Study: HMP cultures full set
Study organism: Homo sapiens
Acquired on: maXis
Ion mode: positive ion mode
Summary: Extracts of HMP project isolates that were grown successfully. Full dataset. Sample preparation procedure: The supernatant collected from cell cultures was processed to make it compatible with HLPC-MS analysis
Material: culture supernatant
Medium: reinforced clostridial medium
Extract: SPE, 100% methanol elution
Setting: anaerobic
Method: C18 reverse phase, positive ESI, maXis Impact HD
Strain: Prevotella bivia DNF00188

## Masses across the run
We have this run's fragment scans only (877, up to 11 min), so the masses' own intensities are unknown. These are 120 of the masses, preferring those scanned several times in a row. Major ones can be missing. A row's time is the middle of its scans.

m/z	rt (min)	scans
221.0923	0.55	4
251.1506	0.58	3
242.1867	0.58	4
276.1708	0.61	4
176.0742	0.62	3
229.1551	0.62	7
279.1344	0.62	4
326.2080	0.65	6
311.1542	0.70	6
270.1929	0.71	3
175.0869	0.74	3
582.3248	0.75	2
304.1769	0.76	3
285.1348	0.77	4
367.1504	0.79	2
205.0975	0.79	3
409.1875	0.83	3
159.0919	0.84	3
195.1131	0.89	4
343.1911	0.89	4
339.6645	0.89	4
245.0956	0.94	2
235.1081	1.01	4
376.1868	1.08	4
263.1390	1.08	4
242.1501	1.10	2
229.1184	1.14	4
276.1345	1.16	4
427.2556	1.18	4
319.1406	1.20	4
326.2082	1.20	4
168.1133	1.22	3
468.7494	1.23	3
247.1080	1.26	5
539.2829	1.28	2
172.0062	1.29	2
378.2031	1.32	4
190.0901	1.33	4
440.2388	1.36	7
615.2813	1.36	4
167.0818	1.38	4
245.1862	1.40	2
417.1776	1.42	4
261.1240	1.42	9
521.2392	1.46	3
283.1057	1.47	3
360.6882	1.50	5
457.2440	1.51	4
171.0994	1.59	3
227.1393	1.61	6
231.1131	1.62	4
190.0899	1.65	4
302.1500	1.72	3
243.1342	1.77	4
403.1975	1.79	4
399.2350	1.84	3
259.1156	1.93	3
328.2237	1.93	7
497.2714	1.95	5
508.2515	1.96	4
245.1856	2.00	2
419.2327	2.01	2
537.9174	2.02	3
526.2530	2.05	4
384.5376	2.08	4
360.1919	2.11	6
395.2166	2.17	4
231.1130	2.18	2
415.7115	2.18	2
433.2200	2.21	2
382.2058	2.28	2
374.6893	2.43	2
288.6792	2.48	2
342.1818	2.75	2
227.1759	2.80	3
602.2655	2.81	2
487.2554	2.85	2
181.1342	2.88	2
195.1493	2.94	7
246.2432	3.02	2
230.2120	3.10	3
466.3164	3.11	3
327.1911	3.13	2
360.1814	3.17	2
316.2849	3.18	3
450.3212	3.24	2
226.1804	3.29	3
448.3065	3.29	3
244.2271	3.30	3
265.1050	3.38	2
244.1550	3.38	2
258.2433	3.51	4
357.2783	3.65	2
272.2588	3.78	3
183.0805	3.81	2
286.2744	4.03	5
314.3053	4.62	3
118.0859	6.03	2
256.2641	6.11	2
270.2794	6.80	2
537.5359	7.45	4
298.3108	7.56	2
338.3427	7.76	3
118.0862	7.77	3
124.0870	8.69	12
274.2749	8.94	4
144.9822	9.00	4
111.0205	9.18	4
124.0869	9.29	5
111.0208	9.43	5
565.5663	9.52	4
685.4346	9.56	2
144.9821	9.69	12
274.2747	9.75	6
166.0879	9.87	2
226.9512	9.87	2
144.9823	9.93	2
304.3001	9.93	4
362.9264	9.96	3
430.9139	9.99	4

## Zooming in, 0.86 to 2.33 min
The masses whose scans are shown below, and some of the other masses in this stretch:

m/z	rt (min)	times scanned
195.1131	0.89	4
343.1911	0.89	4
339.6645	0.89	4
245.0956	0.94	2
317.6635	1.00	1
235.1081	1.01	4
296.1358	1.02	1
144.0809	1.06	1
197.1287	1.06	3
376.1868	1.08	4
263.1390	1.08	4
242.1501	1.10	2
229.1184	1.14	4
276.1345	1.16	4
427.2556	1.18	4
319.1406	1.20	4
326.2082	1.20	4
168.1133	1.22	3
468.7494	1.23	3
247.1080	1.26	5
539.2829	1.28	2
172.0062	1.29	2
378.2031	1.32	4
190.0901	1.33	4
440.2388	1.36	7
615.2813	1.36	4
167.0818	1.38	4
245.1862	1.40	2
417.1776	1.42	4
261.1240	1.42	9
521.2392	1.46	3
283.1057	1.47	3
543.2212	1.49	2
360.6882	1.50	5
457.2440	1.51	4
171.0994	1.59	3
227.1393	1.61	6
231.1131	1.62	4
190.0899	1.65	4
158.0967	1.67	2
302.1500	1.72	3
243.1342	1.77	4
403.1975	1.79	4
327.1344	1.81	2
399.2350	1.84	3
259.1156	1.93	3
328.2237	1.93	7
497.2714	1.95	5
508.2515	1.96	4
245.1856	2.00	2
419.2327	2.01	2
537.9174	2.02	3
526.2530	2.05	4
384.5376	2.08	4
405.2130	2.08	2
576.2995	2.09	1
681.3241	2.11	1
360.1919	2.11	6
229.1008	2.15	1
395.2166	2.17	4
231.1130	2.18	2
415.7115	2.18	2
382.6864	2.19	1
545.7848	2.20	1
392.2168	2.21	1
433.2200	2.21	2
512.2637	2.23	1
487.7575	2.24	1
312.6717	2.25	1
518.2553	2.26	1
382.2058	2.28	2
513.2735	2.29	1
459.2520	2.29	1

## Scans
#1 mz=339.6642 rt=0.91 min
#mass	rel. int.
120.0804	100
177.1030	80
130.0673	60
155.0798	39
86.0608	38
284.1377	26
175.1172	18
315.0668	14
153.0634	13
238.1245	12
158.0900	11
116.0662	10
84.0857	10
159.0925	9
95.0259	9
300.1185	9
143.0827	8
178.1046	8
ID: Low-mass fragments fit 120.0804 C8H10N+, 86.0608 C4H8NO+. Formula: undetermined. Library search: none.

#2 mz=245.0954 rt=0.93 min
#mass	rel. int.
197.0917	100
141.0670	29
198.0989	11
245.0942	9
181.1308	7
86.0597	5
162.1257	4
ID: Ion C10H17N2O3S+, likely [M+H]+ of C10H16N2O3S; structure open. This scan alone may not settle the call. Confidence 0.91.
Peaks:
86.0597: C4H8NO+
197.0917: C9H13N2O3+
198.0989: C9H14N2O3+•
245.0942: C10H17N2O3S+ precursor
Ranked candidates for C10H16N2O3S [M+H]+:
CSCCC1NC(=O)C2CC(O)CN2C1=O (0.39)
CSCCC1N=C(O)C2CCC(O)N2C1=O (in silico) (0.06)
CSCCC1NC(=O)C2C(O)CCN2C1=O (in silico) (0.03)
not listed (0.52)

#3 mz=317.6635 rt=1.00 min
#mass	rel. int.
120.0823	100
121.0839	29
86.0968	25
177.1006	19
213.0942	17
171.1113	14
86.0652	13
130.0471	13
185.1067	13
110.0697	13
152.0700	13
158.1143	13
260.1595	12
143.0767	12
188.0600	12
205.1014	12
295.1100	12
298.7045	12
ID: Low-mass fragments fit 86.0968 C5H12N+. Formula: undetermined. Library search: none.

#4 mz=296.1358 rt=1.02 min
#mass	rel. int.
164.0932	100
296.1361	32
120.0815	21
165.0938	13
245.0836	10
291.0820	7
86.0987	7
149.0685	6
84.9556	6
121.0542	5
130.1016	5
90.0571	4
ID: [M+H]+ of C12H17N5O4; a weak lead is N6,N6-Dimethyladenosine, CN(C)c1ncnc2c1ncn2C1OC(CO)C(O)C1O or something close to it. Confidence 0.55. Class: Purine nucleosides.
Peaks:
120.0815: C8H10N+
164.0932: C7H10N5+
296.1361: C12H18N5O4+ precursor
Ranked candidates for C12H17N5O4 [M+H]+:
N6,N6-Dimethyladenosine, CN(C)c1ncnc2c1ncn2C1OC(CO)C(O)C1O (0.34)
2-[6-(dimethylamino)purin-9-yl]oxane-3,4,5-triol, CN(C)c1ncnc2c1ncn2C1OCC(O)C(O)C1O (0.04)
not listed (0.62)

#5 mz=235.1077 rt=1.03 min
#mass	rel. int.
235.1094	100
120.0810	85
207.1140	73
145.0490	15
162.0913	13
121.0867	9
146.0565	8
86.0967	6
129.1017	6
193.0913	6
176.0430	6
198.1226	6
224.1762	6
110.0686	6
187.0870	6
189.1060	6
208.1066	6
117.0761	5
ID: Low-mass fragments fit 120.0810 C8H10N+, 86.0967 C5H12N+. Formula: undetermined. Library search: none.

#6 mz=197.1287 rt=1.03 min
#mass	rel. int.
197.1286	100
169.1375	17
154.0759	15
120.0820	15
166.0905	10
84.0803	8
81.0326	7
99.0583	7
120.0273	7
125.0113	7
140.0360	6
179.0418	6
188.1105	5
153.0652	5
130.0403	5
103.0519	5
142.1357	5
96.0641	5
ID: The ion is C10H17N2O2+. This scan alone may not settle the call.

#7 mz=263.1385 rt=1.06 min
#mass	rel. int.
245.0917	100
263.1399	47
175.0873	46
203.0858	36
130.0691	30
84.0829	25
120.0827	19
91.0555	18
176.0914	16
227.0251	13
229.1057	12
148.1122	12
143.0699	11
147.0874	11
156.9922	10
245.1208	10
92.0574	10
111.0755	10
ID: Tentative composition C14H19N2O3+. Some main peaks are unassigned, so the spectrum may be mixed.

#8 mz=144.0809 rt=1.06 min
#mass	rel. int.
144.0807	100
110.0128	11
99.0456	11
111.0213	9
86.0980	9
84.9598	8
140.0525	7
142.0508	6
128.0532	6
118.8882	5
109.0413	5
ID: Tentative composition C10H10N+. This scan alone may not settle the call.

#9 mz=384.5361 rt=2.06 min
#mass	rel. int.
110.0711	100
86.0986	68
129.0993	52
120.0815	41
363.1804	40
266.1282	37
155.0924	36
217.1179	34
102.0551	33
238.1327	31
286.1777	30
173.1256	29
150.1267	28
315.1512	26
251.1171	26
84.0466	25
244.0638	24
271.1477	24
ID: Low-mass fragments fit 120.0815 C8H10N+, 102.0551 C4H8NO2+. Formula: undetermined. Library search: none.

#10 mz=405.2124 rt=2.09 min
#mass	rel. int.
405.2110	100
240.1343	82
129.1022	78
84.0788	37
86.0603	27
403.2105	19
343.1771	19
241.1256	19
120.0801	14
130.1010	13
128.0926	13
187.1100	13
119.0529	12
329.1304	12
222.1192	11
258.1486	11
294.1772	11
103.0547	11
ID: Tentative composition C20H29N4O5+. This scan alone may not settle the call. Confidence 0.79.
Peaks:
86.0603: C4H8NO+
103.0547: C8H7+
120.0801: C8H10N+
129.1022: C6H13N2O+
240.1343: C11H18N3O3+
258.1486: C16H20NO2+
343.1771: C18H23N4O3+
405.2110: C20H29N4O5+ precursor

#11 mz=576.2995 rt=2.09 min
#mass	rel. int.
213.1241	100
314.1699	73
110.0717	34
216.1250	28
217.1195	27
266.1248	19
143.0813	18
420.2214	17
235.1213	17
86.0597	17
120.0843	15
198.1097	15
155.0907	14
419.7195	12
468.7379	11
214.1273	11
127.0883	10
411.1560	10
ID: Tentative composition C28H42N5O8+. This scan alone may not settle the call. Confidence 0.72.
Peaks:
86.0597: C4H8NO+
110.0717: C5H8N3+
143.0813: C6H11N2O2+
198.1097: C8H14N4O2+•
213.1241: C10H17N2O3+
217.1195: C12H15N3O+•
235.1213: C16H15N2+
266.1248: C11H16N5O3+
314.1699: C14H24N3O5+
420.2214: C20H30N5O5+

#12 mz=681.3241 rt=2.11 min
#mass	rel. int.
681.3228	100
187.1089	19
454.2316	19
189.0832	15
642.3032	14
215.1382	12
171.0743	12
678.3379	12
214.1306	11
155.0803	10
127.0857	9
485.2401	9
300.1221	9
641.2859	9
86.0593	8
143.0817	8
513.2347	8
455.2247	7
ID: Low-mass fragments fit 86.0593 C4H8NO+. Formula: undetermined. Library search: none.

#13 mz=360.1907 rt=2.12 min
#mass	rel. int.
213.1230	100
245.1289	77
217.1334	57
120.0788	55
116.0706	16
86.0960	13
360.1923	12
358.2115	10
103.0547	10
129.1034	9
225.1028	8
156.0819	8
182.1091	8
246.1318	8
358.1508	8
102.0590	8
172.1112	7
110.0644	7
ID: Ion C19H26N3O4+, likely [M+H]+ of C19H25N3O4; structure open. Confidence 0.82.
Peaks:
86.0960: C5H12N+
103.0547: C8H7+
116.0706: C5H10NO2+
172.1112: C12H14N+
213.1230: C10H17N2O3+
217.1334: C13H17N2O+
225.1028: C14H13N2O+
245.1289: C14H17N2O2+
360.1923: C19H26N3O4+ precursor
Ranked candidates for C19H25N3O4 [M+H]+:
Phe-Pro-Pro, NC(Cc1ccccc1)C(=O)N1CCCC1C(=O)N1CCCC1C(=O)O (0.38)
Pro-Phe-Pro, O=C(NC(Cc1ccccc1)C(=O)N1CCCC1C(=O)O)C1CCCN1 (0.14)
not listed (0.48)

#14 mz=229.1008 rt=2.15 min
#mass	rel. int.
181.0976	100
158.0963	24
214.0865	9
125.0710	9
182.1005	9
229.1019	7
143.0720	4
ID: [M+H]+ of C10H16N2O2S; a weak lead is cyclo(methionylpropyl), CSCCC1NC(=O)C2CCCN2C1=O or something close to it. Confidence 0.64. Class: Carboxylic acids and derivatives.
Peaks:
125.0710: C6H9N2O+
181.0976: C9H13N2O2+
229.1019: C10H17N2O2S+ precursor

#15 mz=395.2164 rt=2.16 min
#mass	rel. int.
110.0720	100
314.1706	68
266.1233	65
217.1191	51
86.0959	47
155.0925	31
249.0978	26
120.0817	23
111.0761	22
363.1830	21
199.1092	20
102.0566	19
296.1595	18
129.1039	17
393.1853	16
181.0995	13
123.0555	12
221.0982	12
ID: Low-mass fragments fit 120.0817 C8H10N+, 86.0959 C5H12N+. Formula: undetermined. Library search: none.

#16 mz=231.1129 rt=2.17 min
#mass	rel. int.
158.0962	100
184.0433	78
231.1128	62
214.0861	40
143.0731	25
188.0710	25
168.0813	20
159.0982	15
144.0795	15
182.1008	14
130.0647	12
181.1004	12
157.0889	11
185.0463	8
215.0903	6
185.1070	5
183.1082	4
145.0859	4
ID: [M+H]+ of C13H14N2O2; a weak lead is Tetrahydroharman-3-carboxylic acid, CC1NC(C(=O)O)Cc2c1[nH]c1ccccc21 or something close to it. Confidence 0.58.
Peaks:
130.0647: C9H8N+
143.0731: C10H9N+•
144.0795: C10H10N+
157.0889: C11H11N+•
158.0962: C11H12N+
168.0813: C12H10N+
185.1070: C12H13N2+
188.0710: C11H10NO2+
214.0861: C13H12NO2+
231.1128: C13H15N2O2+ precursor
Ranked candidates for C13H14N2O2 [M+H]+:
Tetrahydroharman-3-carboxylic acid, CC1NC(C(=O)O)Cc2c1[nH]c1ccccc21 (0.21)
not listed (0.79)

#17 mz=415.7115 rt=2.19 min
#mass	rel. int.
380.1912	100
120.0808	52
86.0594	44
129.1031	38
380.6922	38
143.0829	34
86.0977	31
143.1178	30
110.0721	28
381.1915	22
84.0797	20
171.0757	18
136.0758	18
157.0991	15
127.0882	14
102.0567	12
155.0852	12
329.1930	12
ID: Low-mass fragments fit 155.0852 C12H11+, 129.1031 C6H13N2O+, 120.0808 C8H10N+, 86.0594 C4H8NO+, 84.0797 C5H10N+. Formula: undetermined. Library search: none.

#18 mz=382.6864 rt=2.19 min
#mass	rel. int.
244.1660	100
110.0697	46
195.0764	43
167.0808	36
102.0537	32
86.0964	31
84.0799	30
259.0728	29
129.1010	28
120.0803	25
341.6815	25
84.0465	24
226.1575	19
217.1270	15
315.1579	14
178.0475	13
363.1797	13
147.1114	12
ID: Low-mass fragments fit 147.1114 C6H15N2O2+, 120.0803 C8H10N+, 102.0537 C4H8NO2+, 86.0964 C5H12N+, 84.0799 C5H10N+. Formula: undetermined. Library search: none.

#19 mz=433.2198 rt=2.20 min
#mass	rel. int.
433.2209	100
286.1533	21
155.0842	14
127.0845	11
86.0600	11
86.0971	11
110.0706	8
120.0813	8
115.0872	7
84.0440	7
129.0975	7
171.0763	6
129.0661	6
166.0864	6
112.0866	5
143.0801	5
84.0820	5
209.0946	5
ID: Ion C20H29N6O5+, likely [M+H]+ of C20H28N6O5; structure open. This scan alone may not settle the call. Confidence 0.87.
Peaks:
84.0440: C4H6NO+
86.0600: C4H8NO+
86.0971: C5H12N+
110.0706: C5H8N3+
112.0866: C5H10N3+
115.0872: C5H11N2O+
120.0813: C8H10N+
129.0661: C5H9N2O2+
143.0801: C6H11N2O2+
155.0842: C12H11+
166.0864: C9H12NO2+
171.0763: C7H11N2O3+
209.0946: C15H13O+
286.1533: C16H20N3O2+
433.2209: C20H29N6O5+ precursor
Ranked candidates:
N=C(N)NCCCC(NC(=O)C1CCC(=O)N1)C(=O)NC(Cc1ccccc1)C(=O)O as [M+H]+ (in silico) (0.11)
Glu-Arg-Phe, NC(N)=NCCCC(NC(=O)C(N)CCC(=O)O)C(=O)NC(Cc1ccccc1)C(=O)O as [M+H-H2O]+ (0.03)
not listed (0.86)

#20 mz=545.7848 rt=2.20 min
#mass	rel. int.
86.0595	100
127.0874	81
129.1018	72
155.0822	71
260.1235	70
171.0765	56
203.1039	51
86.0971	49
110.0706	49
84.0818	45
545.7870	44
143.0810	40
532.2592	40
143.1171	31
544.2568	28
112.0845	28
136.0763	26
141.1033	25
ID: Low-mass fragments fit 136.0763 C8H10NO+, 127.0874 C6H11N2O+, 86.0971 C5H12N+, 86.0595 C4H8NO+. Formula: undetermined. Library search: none.

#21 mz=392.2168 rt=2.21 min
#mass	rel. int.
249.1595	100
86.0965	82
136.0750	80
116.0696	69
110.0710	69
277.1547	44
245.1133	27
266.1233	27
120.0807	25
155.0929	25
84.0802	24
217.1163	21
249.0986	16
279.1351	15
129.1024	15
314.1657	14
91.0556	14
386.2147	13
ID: Ion C20H30N3O5+, likely [M+H]+ of C20H29N3O5; structure open. Confidence 0.90. Class: Carboxylic acids and derivatives. This scan alone may not settle the call.
Peaks:
84.0802: C5H10N+
86.0965: C5H12N+
110.0710: C5H8N3+
116.0696: C5H10NO2+
120.0807: C8H10N+
129.1024: C6H13N2O+
136.0750: C8H10NO+
217.1163: C9H17N2O4+
245.1133: C10H17N2O5+
249.0986: C13H15NO4+•
249.1595: C14H21N2O2+
266.1233: C13H18N2O4+•
277.1547: C15H21N2O3+
Ranked candidates for C20H29N3O5 [M+H]+:
Leu-Tyr-Pro, CC(C)CC(N)C(=O)NC(Cc1ccc(O)cc1)C(=O)N1CCCC1C(=O)O (0.16)
Ile-Tyr-Pro, CCC(C)C(N)C(=O)NC(Cc1ccc(O)cc1)C(=O)N1CCCC1C(=O)O (0.09)
not listed (0.75)

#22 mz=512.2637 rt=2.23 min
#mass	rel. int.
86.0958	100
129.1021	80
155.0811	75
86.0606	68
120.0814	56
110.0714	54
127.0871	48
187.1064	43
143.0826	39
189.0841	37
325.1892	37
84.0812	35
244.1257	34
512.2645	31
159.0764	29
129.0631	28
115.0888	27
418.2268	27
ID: Low-mass fragments fit 127.0871 C6H11N2O+, 120.0814 C8H10N+, 86.0958 C5H12N+, 86.0606 C4H8NO+, 84.0812 C5H10N+. Formula: undetermined. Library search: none.

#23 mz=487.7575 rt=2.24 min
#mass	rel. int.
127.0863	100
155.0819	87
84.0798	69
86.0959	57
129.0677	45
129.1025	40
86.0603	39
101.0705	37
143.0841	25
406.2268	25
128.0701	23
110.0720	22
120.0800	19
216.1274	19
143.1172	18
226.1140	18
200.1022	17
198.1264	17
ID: Low-mass fragments fit 129.1025 C6H13N2O+, 120.0800 C8H10N+, 101.0705 C4H9N2O+, 86.0959 C5H12N+, 86.0603 C4H8NO+, 84.0798 C5H10N+. Formula: undetermined. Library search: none.

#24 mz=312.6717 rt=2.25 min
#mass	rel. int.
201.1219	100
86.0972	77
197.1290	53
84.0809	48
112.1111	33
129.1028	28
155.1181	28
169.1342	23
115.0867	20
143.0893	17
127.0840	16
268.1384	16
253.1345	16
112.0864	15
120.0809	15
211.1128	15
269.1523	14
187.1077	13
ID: Low-mass fragments fit 112.1111 C7H14N+, 86.0972 C5H12N+, 84.0809 C5H10N+. Formula: undetermined. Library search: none.

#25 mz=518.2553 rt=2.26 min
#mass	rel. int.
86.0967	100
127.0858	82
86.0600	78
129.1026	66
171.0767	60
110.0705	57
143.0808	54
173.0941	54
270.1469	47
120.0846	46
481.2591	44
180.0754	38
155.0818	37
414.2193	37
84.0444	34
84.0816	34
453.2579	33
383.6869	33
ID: Low-mass fragments fit 143.0808 C6H11N2O2+, 129.1026 C6H13N2O+, 86.0967 C5H12N+, 86.0600 C4H8NO+, 84.0816 C5H10N+, 84.0444 C4H6NO+. Formula: undetermined. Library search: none.

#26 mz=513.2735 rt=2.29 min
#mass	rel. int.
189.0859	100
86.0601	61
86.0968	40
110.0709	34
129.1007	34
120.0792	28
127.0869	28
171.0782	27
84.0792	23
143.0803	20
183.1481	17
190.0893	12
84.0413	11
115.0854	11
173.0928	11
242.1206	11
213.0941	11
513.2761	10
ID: Low-mass fragments fit 127.0869 C6H11N2O+, 115.0854 C5H11N2O+, 86.0968 C5H12N+, 86.0601 C4H8NO+. Formula: undetermined. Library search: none.

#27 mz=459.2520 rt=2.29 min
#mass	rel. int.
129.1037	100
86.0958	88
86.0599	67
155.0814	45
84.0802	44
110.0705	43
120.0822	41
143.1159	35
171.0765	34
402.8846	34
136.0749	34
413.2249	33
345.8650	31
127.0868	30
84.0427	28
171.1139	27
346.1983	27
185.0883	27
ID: Low-mass fragments fit 127.0868 C6H11N2O+, 86.0958 C5H12N+, 86.0599 C4H8NO+, 84.0802 C5H10N+. Formula: undetermined. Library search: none.

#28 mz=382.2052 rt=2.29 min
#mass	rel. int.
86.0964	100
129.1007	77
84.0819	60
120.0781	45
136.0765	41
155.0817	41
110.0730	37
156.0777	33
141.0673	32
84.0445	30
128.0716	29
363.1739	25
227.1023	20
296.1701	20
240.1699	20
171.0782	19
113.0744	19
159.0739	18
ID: Low-mass fragments fit 136.0765 C8H10NO+, 86.0964 C5H12N+, 84.0445 C4H6NO+. Formula: undetermined. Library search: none.

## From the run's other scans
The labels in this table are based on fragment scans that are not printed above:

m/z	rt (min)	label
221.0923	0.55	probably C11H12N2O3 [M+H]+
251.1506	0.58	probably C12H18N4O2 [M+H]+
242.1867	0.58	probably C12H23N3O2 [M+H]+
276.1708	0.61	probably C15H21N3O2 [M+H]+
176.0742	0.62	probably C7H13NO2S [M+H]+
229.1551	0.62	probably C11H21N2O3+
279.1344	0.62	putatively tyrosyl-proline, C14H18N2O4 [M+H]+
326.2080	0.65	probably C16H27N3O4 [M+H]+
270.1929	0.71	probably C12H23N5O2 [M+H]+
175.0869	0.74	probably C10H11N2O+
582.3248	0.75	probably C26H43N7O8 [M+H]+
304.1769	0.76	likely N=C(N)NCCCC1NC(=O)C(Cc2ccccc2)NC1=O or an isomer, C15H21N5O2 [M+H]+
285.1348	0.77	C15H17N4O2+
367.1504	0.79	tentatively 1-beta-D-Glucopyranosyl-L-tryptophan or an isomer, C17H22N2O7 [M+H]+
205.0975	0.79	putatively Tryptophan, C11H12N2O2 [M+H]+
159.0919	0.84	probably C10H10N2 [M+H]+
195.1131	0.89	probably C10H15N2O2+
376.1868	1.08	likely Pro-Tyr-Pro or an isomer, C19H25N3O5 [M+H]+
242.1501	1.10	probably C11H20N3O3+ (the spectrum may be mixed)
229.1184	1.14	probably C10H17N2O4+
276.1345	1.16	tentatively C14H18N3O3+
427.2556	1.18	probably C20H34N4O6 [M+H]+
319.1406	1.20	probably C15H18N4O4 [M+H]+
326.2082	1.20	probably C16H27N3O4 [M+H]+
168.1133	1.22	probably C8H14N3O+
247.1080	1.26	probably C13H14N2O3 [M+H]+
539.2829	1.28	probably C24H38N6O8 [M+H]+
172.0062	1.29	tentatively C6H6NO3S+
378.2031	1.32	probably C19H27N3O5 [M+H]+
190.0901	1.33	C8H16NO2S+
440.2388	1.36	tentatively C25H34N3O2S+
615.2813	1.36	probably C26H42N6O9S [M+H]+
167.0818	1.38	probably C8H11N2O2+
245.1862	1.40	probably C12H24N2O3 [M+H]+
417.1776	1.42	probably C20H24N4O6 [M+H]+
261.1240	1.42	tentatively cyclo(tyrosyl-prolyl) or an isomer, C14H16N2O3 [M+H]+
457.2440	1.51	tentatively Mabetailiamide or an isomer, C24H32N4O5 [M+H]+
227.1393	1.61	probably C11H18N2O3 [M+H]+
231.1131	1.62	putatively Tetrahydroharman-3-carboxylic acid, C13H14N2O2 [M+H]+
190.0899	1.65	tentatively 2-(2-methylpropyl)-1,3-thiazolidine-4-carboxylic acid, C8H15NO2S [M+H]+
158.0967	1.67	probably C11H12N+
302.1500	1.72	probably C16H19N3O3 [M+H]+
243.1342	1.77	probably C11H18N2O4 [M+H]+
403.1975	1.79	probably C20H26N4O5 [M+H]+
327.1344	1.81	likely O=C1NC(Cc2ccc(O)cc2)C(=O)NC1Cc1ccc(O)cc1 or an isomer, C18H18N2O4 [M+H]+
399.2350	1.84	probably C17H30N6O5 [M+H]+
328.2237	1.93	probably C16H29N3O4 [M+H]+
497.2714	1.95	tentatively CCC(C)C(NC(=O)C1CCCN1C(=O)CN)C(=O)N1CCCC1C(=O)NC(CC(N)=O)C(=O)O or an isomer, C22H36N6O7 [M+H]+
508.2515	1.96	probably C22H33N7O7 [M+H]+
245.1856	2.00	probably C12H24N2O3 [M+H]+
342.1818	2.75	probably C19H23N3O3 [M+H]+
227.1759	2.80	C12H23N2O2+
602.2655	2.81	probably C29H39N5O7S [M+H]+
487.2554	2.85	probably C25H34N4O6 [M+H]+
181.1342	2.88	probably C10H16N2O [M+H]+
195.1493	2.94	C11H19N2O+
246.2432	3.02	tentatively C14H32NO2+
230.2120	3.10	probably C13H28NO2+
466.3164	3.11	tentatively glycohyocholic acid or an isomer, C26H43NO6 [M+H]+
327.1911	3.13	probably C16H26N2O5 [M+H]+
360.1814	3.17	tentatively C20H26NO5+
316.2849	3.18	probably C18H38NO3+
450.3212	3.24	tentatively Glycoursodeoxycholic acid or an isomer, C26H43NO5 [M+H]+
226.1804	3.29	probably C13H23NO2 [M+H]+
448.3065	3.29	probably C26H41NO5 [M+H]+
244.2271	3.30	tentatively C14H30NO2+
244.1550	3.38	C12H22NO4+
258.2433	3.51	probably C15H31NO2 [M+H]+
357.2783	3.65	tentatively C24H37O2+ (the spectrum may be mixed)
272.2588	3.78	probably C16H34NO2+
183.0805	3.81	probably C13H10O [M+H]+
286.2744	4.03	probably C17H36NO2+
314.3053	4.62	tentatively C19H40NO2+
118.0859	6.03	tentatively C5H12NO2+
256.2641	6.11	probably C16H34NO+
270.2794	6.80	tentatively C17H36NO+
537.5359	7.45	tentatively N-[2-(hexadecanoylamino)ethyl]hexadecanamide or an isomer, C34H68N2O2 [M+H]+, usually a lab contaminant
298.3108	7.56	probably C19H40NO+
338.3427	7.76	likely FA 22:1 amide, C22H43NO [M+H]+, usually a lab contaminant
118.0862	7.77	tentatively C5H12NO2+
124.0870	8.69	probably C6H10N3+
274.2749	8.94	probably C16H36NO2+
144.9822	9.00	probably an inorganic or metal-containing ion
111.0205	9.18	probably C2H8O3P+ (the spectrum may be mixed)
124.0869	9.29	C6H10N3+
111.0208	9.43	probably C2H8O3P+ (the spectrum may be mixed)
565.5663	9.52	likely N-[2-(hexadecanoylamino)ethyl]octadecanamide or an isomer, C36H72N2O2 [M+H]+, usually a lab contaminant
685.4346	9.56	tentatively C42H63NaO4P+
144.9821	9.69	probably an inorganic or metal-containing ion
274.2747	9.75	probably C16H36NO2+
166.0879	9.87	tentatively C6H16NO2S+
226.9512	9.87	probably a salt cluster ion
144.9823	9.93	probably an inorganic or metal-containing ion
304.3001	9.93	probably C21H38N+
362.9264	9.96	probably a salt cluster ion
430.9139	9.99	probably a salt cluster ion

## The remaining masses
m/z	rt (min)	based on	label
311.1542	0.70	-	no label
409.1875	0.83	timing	probably [2M+H]+ of the molecule that gives 205.0975 (putatively Tryptophan)
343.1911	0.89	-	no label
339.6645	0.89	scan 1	no label
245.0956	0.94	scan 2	probably C10H16N2O3S [M+H]+
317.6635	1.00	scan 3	no label
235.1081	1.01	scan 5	no label
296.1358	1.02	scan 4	tentatively N6,N6-Dimethyladenosine or an isomer, C12H17N5O4 [M+H]+
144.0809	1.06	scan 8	tentatively C10H10N+
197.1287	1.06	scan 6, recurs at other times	probably C10H17N2O2+ (perhaps background, or a peak's tail)
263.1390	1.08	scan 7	tentatively C14H19N2O3+ (the spectrum may be mixed)
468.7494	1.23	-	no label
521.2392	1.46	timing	probably [2M+H]+ of the molecule that gives 261.1240 (tentatively cyclo(tyrosyl-prolyl) or an isomer)
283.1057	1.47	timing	probably [M+Na]+ of the molecule that gives 261.1240 (tentatively cyclo(tyrosyl-prolyl) or an isomer)
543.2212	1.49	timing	probably [2M+Na]+ of the molecule that gives 261.1240 (tentatively cyclo(tyrosyl-prolyl) or an isomer)
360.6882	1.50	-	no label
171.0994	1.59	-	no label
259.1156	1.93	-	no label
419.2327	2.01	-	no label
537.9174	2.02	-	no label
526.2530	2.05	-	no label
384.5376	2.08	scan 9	no label
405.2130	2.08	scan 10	tentatively C20H29N4O5+
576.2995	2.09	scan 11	tentatively C28H42N5O8+
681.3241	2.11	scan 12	no label
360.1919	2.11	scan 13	probably C19H25N3O4 [M+H]+
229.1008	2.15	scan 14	tentatively cyclo(methionylpropyl) or an isomer, C10H16N2O2S [M+H]+
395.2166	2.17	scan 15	no label
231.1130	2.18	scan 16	tentatively Tetrahydroharman-3-carboxylic acid or an isomer, C13H14N2O2 [M+H]+
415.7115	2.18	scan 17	no label
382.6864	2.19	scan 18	no label
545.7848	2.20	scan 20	no label
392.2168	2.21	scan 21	probably C20H29N3O5 [M+H]+
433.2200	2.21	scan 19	probably C20H28N6O5 [M+H]+
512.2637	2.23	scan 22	no label
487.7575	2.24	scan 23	no label
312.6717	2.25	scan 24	no label
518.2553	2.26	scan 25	no label
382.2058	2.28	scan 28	no label
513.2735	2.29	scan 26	no label
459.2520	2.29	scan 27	no label
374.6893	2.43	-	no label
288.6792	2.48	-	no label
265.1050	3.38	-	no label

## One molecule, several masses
- At 0.79 min, 2 masses probably come from one molecule, putatively Tryptophan (C11H12N2O2): 205.0975 [M+H]+ and 409.1875 [2M+H]+.
- At 1.42 min, 4 masses probably come from one molecule, tentatively cyclo(tyrosyl-prolyl) or an isomer (C14H16N2O3): 261.1240 [M+H]+, 283.1057 [M+Na]+, 521.2392 [2M+H]+ and 543.2212 [2M+Na]+.